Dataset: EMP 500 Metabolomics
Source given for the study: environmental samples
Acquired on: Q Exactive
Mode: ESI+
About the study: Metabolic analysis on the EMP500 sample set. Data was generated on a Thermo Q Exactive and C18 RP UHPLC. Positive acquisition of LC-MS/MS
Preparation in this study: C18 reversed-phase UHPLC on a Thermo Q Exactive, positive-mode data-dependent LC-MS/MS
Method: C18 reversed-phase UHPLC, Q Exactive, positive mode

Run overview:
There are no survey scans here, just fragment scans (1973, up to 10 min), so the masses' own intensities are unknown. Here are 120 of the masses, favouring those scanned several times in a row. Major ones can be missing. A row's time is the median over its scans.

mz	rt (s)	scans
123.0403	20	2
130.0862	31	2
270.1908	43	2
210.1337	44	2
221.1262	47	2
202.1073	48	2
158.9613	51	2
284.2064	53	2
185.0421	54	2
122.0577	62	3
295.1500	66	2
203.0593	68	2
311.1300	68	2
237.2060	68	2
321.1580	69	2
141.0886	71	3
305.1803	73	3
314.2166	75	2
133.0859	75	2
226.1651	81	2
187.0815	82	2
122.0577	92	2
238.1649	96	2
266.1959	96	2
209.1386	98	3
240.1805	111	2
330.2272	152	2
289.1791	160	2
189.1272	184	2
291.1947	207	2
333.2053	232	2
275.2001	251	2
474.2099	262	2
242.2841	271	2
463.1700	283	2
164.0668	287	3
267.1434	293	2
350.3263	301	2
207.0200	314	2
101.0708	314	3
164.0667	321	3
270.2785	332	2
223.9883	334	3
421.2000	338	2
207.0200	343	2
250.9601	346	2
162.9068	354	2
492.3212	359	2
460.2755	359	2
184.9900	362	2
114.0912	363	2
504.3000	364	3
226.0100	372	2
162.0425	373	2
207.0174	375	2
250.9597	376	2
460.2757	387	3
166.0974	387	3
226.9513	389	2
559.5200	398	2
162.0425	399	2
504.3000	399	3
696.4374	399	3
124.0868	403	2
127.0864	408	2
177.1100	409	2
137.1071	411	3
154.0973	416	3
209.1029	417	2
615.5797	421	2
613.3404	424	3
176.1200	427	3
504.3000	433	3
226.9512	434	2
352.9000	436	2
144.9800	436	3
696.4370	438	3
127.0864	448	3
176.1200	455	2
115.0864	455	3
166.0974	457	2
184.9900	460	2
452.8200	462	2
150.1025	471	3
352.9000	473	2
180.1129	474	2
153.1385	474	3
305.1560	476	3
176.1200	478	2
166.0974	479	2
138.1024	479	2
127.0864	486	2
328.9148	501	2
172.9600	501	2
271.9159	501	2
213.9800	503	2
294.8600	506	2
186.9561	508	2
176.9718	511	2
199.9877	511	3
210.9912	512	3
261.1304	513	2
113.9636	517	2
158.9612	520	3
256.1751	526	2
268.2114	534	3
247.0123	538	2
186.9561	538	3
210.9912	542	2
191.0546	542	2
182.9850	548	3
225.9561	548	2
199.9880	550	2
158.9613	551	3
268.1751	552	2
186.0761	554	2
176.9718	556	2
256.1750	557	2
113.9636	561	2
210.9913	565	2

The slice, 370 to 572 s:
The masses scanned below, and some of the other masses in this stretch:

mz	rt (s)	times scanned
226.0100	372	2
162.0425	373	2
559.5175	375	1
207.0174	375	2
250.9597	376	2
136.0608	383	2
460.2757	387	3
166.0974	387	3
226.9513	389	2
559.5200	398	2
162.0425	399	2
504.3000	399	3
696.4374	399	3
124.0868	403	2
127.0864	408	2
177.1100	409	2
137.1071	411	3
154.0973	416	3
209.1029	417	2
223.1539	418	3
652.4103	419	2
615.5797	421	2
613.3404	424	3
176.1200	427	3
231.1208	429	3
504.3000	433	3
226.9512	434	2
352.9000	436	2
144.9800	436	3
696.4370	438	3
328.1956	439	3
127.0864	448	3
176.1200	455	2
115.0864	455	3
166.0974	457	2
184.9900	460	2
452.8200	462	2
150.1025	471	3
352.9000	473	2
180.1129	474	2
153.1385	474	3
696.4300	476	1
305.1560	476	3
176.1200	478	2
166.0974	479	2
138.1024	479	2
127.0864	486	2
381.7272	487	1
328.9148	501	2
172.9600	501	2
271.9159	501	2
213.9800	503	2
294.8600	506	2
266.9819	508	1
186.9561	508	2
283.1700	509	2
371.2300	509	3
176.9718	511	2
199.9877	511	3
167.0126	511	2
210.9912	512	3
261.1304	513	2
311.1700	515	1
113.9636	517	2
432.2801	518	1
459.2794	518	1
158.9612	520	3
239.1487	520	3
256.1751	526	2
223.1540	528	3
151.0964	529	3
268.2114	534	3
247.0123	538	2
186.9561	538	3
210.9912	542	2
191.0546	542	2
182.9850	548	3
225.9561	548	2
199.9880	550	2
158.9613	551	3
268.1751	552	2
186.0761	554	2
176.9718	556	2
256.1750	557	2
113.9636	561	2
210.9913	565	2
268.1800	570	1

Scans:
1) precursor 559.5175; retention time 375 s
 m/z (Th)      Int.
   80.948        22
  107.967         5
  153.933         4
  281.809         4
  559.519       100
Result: Reads as inorganic or metal-containing ion.

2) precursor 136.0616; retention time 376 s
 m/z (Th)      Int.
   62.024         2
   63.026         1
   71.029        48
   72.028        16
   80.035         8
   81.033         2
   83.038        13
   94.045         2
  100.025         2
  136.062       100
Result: Best ion formula, uncertain: C5H6N5+. This scan alone may not settle the call.

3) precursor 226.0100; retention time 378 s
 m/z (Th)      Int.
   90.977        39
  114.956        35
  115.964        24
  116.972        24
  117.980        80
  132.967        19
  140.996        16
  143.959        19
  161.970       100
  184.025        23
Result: Reads as inorganic or metal-containing ion.

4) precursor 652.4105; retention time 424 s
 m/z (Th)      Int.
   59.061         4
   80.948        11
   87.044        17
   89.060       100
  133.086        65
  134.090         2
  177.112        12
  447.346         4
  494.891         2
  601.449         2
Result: [M+NH4]+ of C28H58O15, probably HO-PEG14-OH, OCCOCCOCCOCCOCCOCCOCCOCCOCCOCCOCCOCCOCCOCCO. Likely class: Organooxygen compounds.
Annotated peaks:
87.044 C4H7O2+
89.060 C4H9O2+ (piece *CCOCCO)
177.112 C8H17O4+ (piece *CCOCCOCCOCCO)
Candidates for C28H58O15 [M+NH4]+, with the chance of each:
HO-PEG14-OH, OCCOCCOCCOCCOCCOCCOCCOCCOCCOCCOCCOCCOCCOCCO: 0.85
something else: 0.15

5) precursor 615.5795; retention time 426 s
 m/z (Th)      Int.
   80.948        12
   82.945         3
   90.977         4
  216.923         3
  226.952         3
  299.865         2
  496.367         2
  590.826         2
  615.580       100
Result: Reads as inorganic or metal-containing ion.

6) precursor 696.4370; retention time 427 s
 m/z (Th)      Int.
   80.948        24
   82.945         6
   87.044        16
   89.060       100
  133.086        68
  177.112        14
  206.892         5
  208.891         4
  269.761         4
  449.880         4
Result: [M+NH4]+ of C30H62O16, probably HO-PEG15-OH, OCCOCCOCCOCCOCCOCCOCCOCCOCCOCCOCCOCCOCCOCCOCCO. Likely class: Organooxygen compounds.
Annotated peaks:
87.044 C4H7O2+
89.060 C4H9O2+ (piece *CCOCCO)
177.112 C8H17O4+ (piece *CCOCCOCCOCCO)
Candidates for C30H62O16 [M+NH4]+, with the chance of each:
HO-PEG15-OH, OCCOCCOCCOCCOCCOCCOCCOCCOCCOCCOCCOCCOCCOCCOCCO: 0.87
something else: 0.13

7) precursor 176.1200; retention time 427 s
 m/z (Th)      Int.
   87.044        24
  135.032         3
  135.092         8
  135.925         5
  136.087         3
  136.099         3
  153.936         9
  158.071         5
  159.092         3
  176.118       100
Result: Best ion formula, uncertain: C10H14N3+.

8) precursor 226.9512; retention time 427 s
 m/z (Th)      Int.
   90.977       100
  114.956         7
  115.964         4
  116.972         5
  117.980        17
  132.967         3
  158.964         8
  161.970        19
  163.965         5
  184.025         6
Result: Reads as salt cluster ion.

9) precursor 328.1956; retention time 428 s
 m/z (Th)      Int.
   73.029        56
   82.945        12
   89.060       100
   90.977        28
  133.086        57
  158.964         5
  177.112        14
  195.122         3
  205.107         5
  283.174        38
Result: [M+NH4]+ of C13H26O8, probably O=COCCOCCOCCOCCOCCOCCO. Likely class: Carboxylic acids and derivatives.
Annotated peaks:
73.029 C3H5O2+
89.060 C4H9O2+ (piece *CCOCCO)
177.112 C8H17O4+ (piece *CCOCCOCCOCCO)
283.174 C12H27O7+ (loss of CH3NO)
Candidates for C13H26O8 [M+NH4]+, with the chance of each:
O=COCCOCCOCCOCCOCCOCCO: 0.75
something else: 0.25

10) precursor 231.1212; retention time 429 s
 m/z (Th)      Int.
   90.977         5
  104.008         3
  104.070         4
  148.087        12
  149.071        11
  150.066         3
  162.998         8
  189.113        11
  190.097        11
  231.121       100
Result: Low-mass fragments fit 148.087 C8H10N3+. No formula scored well. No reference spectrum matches.

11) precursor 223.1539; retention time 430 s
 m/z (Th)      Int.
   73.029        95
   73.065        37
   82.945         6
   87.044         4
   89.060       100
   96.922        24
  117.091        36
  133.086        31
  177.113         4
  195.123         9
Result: [M+H]+ of C10H22O5; a weak lead is 3,6,9,12-Tetraoxatetradecan-1-ol, CCOCCOCCOCCOCCO or something close to it. Likely class: Organooxygen compounds.
Annotated peaks:
73.029 C3H5O2+
73.065 C4H9O+
89.060 C4H9O2+
117.091 C6H13O2+
195.123 C8H19O5+ (loss of C2H4)
Candidates for C10H22O5 [M+H]+, with the chance of each:
3,6,9,12-Tetraoxatetradecan-1-ol, CCOCCOCCOCCOCCO: 0.44
something else: 0.56

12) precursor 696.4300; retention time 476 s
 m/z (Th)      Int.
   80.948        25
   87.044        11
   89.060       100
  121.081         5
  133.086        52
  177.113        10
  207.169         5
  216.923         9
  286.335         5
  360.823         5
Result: Low-mass fragments fit 89.060 C4H9O2+, 87.044 C4H7O2+. Formula candidates: C37H62NO11+, score 0.40. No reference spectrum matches.

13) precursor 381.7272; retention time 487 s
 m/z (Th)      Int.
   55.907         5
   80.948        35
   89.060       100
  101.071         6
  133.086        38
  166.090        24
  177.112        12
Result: Low-mass fragments fit 101.071 C4H9N2O+, 89.060 C4H9O2+. No formula scored well. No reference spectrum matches.

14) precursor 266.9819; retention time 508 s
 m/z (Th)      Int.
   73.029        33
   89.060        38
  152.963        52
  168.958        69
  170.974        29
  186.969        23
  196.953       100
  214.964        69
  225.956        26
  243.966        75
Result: Reads as inorganic or metal-containing ion.

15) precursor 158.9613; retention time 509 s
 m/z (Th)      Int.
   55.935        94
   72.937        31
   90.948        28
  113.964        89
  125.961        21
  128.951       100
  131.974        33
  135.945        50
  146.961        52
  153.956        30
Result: Reads as salt cluster ion.

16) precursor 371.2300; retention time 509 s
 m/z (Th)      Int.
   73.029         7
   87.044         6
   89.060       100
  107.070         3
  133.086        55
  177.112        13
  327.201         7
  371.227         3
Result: [M+H]+ of C16H34O9; probably Octaethylene glycol, OCCOCCOCCOCCOCCOCCOCCOCCO or a near isomer.
Annotated peaks:
73.029 C3H5O2+
87.044 C4H7O2+
89.060 C4H9O2+
177.112 C8H17O4+
327.201 C14H31O8+ (loss of C2H4O)
371.227 C16H35O9+ (precursor)
Candidates for C16H34O9 [M+H]+, with the chance of each:
Octaethylene glycol, OCCOCCOCCOCCOCCOCCOCCOCCO: 0.33
something else: 0.67

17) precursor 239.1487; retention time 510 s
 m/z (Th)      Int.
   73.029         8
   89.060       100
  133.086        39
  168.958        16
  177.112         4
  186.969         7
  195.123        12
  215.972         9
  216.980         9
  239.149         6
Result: [M+H]+ of C10H22O6; a weak lead is pentaethylene glycol, OCCOCCOCCOCCOCCO or something close to it. Likely class: Organooxygen compounds.
Annotated peaks:
73.029 C3H5O2+
89.060 C4H9O2+
177.112 C8H17O4+ (loss of C2H6O2)
195.123 C8H19O5+ (loss of C2H4O)
239.149 C10H23O6+ (precursor)
Candidates for C10H22O6 [M+H]+, with the chance of each:
pentaethylene glycol, OCCOCCOCCOCCOCCO: 0.43
2-[2-[1-[2-(2-hydroxyethoxy)ethoxy]ethoxy]ethoxy]ethanol, CC(OCCOCCO)OCCOCCO: 0.03
something else: 0.54

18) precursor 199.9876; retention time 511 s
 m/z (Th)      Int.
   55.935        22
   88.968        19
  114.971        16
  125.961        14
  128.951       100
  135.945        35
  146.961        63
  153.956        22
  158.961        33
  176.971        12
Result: Reads as inorganic or metal-containing ion.

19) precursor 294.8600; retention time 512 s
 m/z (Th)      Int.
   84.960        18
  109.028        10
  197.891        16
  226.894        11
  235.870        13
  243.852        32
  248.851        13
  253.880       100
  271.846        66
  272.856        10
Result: Reads as inorganic or metal-containing ion.

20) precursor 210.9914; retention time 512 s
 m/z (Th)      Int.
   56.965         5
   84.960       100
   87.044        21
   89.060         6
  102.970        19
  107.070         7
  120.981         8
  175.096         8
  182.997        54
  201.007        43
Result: Reads as inorganic or metal-containing ion. This scan alone may not settle the call.

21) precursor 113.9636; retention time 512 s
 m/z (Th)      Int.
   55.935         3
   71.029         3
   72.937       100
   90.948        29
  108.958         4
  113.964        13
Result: Reads as iron adduct ion (FeC2H4NO+).

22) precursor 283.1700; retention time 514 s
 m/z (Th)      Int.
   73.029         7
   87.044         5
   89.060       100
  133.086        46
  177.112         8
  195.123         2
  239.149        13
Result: Low-mass fragments fit 89.060 C4H9O2+, 87.044 C4H7O2+, 73.029 C3H5O2+. No formula scored well. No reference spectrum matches.

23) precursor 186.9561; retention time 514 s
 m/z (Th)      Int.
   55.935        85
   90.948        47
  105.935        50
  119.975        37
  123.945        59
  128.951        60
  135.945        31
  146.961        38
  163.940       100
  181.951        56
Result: Reads as inorganic or metal-containing ion.

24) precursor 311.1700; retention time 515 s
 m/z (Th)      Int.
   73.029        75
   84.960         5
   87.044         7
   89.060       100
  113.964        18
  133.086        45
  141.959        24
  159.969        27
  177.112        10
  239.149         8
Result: [M+H]+ of C13H26O8; a weak lead is O=COCCOCCOCCOCCOCCOCCO or something close to it. Likely class: Carboxylic acids and derivatives.
Annotated peaks:
73.029 C3H5O2+
87.044 C4H7O2+
89.060 C4H9O2+
177.112 C8H17O4+
239.149 C10H23O6+ (loss of C3H4O2)
Candidates for C13H26O8 [M+H]+, with the chance of each:
O=COCCOCCOCCOCCOCCOCCO: 0.40
O=C(O)CCOCCOCCOCCOCCOCCO: 0.03
something else: 0.57

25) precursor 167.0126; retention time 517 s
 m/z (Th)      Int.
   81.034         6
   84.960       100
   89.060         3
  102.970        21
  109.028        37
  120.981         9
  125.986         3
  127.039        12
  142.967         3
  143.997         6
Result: Reads as calcium adduct ion (CaC5H7N2O2+).

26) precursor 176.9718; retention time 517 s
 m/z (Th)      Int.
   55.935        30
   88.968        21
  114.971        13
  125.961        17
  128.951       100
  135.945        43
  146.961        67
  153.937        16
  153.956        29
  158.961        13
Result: Reads as inorganic or metal-containing ion.

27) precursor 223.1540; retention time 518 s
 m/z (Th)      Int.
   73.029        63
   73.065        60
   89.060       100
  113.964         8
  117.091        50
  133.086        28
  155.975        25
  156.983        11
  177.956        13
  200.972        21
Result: [M+H]+ of C10H22O5; a weak lead is 3,6,9,12-Tetraoxatetradecan-1-ol, CCOCCOCCOCCOCCO or something close to it. Likely class: Organooxygen compounds.
Annotated peaks:
73.029 C3H5O2+
73.065 C4H9O+
89.060 C4H9O2+
117.091 C6H13O2+
Candidates for C10H22O5 [M+H]+, with the chance of each:
3,6,9,12-Tetraoxatetradecan-1-ol, CCOCCOCCOCCOCCO: 0.43
something else: 0.57

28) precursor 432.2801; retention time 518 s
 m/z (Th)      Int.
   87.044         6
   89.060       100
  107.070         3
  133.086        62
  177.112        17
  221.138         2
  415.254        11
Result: [M+NH4]+ of C18H38O10, probably Nonaethylene glycol, OCCOCCOCCOCCOCCOCCOCCOCCOCCO. Likely class: Organooxygen compounds.
Annotated peaks:
87.044 C4H7O2+
89.060 C4H9O2+ (piece *CCOCCO)
177.112 C8H17O4+ (piece *CCOCCOCCOCCO)
415.254 C18H39O10+ (loss of NH3)
Candidates for C18H38O10 [M+NH4]+, with the chance of each:
Nonaethylene glycol, OCCOCCOCCOCCOCCOCCOCCOCCOCCO: 0.88
something else: 0.12

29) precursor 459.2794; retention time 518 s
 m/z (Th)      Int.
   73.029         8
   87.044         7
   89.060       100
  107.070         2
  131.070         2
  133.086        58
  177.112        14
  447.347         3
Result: [M+H]+ of C20H42O11; probably decaethylene glycol, OCCOCCOCCOCCOCCOCCOCCOCCOCCOCCO or a near isomer. Likely class: Organooxygen compounds.
Annotated peaks:
73.029 C3H5O2+
87.044 C4H7O2+
89.060 C4H9O2+
177.112 C8H17O4+
Candidates for C20H42O11 [M+H]+, with the chance of each:
decaethylene glycol, OCCOCCOCCOCCOCCOCCOCCOCCOCCOCCO: 0.46
something else: 0.54

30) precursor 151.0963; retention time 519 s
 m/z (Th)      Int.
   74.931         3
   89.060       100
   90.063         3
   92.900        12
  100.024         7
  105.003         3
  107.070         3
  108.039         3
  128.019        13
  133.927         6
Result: [M+H]+ of C6H14O4; a weak lead is Triethylene glycol, OCCOCCOCCO or something close to it.
Annotated peaks:
89.060 C4H9O2+ (loss of C2H6O2)
Candidates for C6H14O4 [M+H]+, with the chance of each:
Triethylene glycol, OCCOCCOCCO: 0.47
something else: 0.53

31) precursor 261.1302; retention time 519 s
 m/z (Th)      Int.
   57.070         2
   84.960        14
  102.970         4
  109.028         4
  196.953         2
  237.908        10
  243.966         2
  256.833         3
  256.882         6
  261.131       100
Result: The ion is C10H22NaO6+. Another ion of the same compound would help confirm this.

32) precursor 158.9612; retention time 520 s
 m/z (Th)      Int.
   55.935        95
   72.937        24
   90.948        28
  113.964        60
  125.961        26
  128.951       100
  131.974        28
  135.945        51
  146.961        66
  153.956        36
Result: Reads as inorganic or metal-containing ion.

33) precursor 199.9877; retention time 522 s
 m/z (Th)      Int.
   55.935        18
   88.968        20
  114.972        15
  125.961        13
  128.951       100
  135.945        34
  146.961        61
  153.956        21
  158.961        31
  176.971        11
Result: Reads as inorganic or metal-containing ion.

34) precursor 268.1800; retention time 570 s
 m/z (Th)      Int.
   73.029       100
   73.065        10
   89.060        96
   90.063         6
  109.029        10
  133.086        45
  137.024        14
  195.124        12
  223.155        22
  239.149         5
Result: Low-mass fragments fit 89.060 C4H9O2+, 73.065 C4H9O+. No formula scored well. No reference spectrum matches.

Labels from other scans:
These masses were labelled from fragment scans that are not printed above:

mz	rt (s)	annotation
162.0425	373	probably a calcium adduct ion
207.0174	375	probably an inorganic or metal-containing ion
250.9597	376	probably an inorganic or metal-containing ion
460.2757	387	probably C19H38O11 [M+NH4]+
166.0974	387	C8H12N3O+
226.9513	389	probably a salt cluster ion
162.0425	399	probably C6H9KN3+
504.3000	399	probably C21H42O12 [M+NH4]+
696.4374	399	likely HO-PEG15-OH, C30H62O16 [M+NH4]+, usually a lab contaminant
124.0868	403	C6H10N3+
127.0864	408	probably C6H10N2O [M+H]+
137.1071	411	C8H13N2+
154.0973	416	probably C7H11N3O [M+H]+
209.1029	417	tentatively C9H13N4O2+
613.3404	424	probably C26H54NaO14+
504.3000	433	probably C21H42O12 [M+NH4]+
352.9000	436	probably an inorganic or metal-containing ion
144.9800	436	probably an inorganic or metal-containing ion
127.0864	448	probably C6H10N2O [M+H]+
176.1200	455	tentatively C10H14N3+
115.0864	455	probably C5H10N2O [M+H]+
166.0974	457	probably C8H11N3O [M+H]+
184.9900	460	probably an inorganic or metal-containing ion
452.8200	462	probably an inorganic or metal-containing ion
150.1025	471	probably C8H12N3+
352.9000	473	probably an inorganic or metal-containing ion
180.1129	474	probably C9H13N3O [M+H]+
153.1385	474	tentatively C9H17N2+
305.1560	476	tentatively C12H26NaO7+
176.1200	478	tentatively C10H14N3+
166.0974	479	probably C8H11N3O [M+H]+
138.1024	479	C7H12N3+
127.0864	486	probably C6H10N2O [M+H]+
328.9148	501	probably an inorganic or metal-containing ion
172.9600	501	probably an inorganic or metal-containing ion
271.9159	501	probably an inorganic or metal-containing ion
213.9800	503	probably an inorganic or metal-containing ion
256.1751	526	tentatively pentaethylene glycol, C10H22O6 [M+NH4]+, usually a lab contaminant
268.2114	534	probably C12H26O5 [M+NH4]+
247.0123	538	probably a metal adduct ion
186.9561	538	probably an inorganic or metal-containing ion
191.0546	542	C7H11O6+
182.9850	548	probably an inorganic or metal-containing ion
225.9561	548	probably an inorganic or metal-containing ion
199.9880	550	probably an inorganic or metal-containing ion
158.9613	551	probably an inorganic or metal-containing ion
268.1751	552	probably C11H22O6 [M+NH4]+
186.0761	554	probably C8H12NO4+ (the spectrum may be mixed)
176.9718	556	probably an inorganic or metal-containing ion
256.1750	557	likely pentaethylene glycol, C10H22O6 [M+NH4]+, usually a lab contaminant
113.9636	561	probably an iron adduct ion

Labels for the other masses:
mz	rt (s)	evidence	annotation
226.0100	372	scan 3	probably an inorganic or metal-containing ion
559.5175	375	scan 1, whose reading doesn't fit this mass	unassigned
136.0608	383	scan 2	tentatively C5H6N5+
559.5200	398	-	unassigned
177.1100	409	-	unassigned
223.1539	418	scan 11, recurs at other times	tentatively 3,6,9,12-Tetraoxatetradecan-1-ol or an isomer, C10H22O5 [M+H]+, usually a lab contaminant (perhaps background, or a peak's tail)
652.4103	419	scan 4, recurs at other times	likely HO-PEG14-OH, C28H58O15 [M+NH4]+, usually a lab contaminant (perhaps background, or a peak's tail)
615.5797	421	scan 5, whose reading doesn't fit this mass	unassigned
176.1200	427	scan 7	tentatively C10H14N3+
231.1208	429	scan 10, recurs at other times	unassigned (perhaps background, or a peak's tail)
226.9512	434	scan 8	probably a salt cluster ion
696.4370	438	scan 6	likely HO-PEG15-OH, C30H62O16 [M+NH4]+, usually a lab contaminant
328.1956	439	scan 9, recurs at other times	likely O=COCCOCCOCCOCCOCCOCCO, C13H26O8 [M+NH4]+, usually a lab contaminant (perhaps background, or a peak's tail)
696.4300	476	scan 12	unassigned
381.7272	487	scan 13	unassigned
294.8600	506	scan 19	probably an inorganic or metal-containing ion
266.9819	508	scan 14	probably an inorganic or metal-containing ion
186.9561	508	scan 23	probably an inorganic or metal-containing ion
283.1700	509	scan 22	unassigned
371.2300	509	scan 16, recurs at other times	likely Octaethylene glycol or an isomer, C16H34O9 [M+H]+, usually a lab contaminant (perhaps background, or a peak's tail)
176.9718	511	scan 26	probably an inorganic or metal-containing ion
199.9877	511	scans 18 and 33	probably an inorganic or metal-containing ion
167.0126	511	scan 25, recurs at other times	probably a calcium adduct ion (perhaps background, or a peak's tail)
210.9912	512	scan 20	probably an inorganic or metal-containing ion
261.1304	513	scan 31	probably C10H22NaO6+
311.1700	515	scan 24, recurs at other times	tentatively O=COCCOCCOCCOCCOCCOCCO or an isomer, C13H26O8 [M+H]+, usually a lab contaminant (perhaps background, or a peak's tail)
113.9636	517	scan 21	probably an iron adduct ion
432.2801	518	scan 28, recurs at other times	likely Nonaethylene glycol, C18H38O10 [M+NH4]+, usually a lab contaminant (perhaps background, or a peak's tail)
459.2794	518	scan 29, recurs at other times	likely decaethylene glycol or an isomer, C20H42O11 [M+H]+, usually a lab contaminant (perhaps background, or a peak's tail)
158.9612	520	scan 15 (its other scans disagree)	probably a salt cluster ion
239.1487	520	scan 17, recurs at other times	tentatively pentaethylene glycol or an isomer, C10H22O6 [M+H]+, usually a lab contaminant (perhaps background, or a peak's tail)
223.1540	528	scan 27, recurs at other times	tentatively 3,6,9,12-Tetraoxatetradecan-1-ol or an isomer, C10H22O5 [M+H]+, usually a lab contaminant (perhaps background, or a peak's tail)
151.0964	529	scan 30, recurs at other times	tentatively Triethylene glycol or an isomer, C6H14O4 [M+H]+, usually a lab contaminant (perhaps background, or a peak's tail)
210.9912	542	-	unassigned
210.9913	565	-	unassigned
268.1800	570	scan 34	unassigned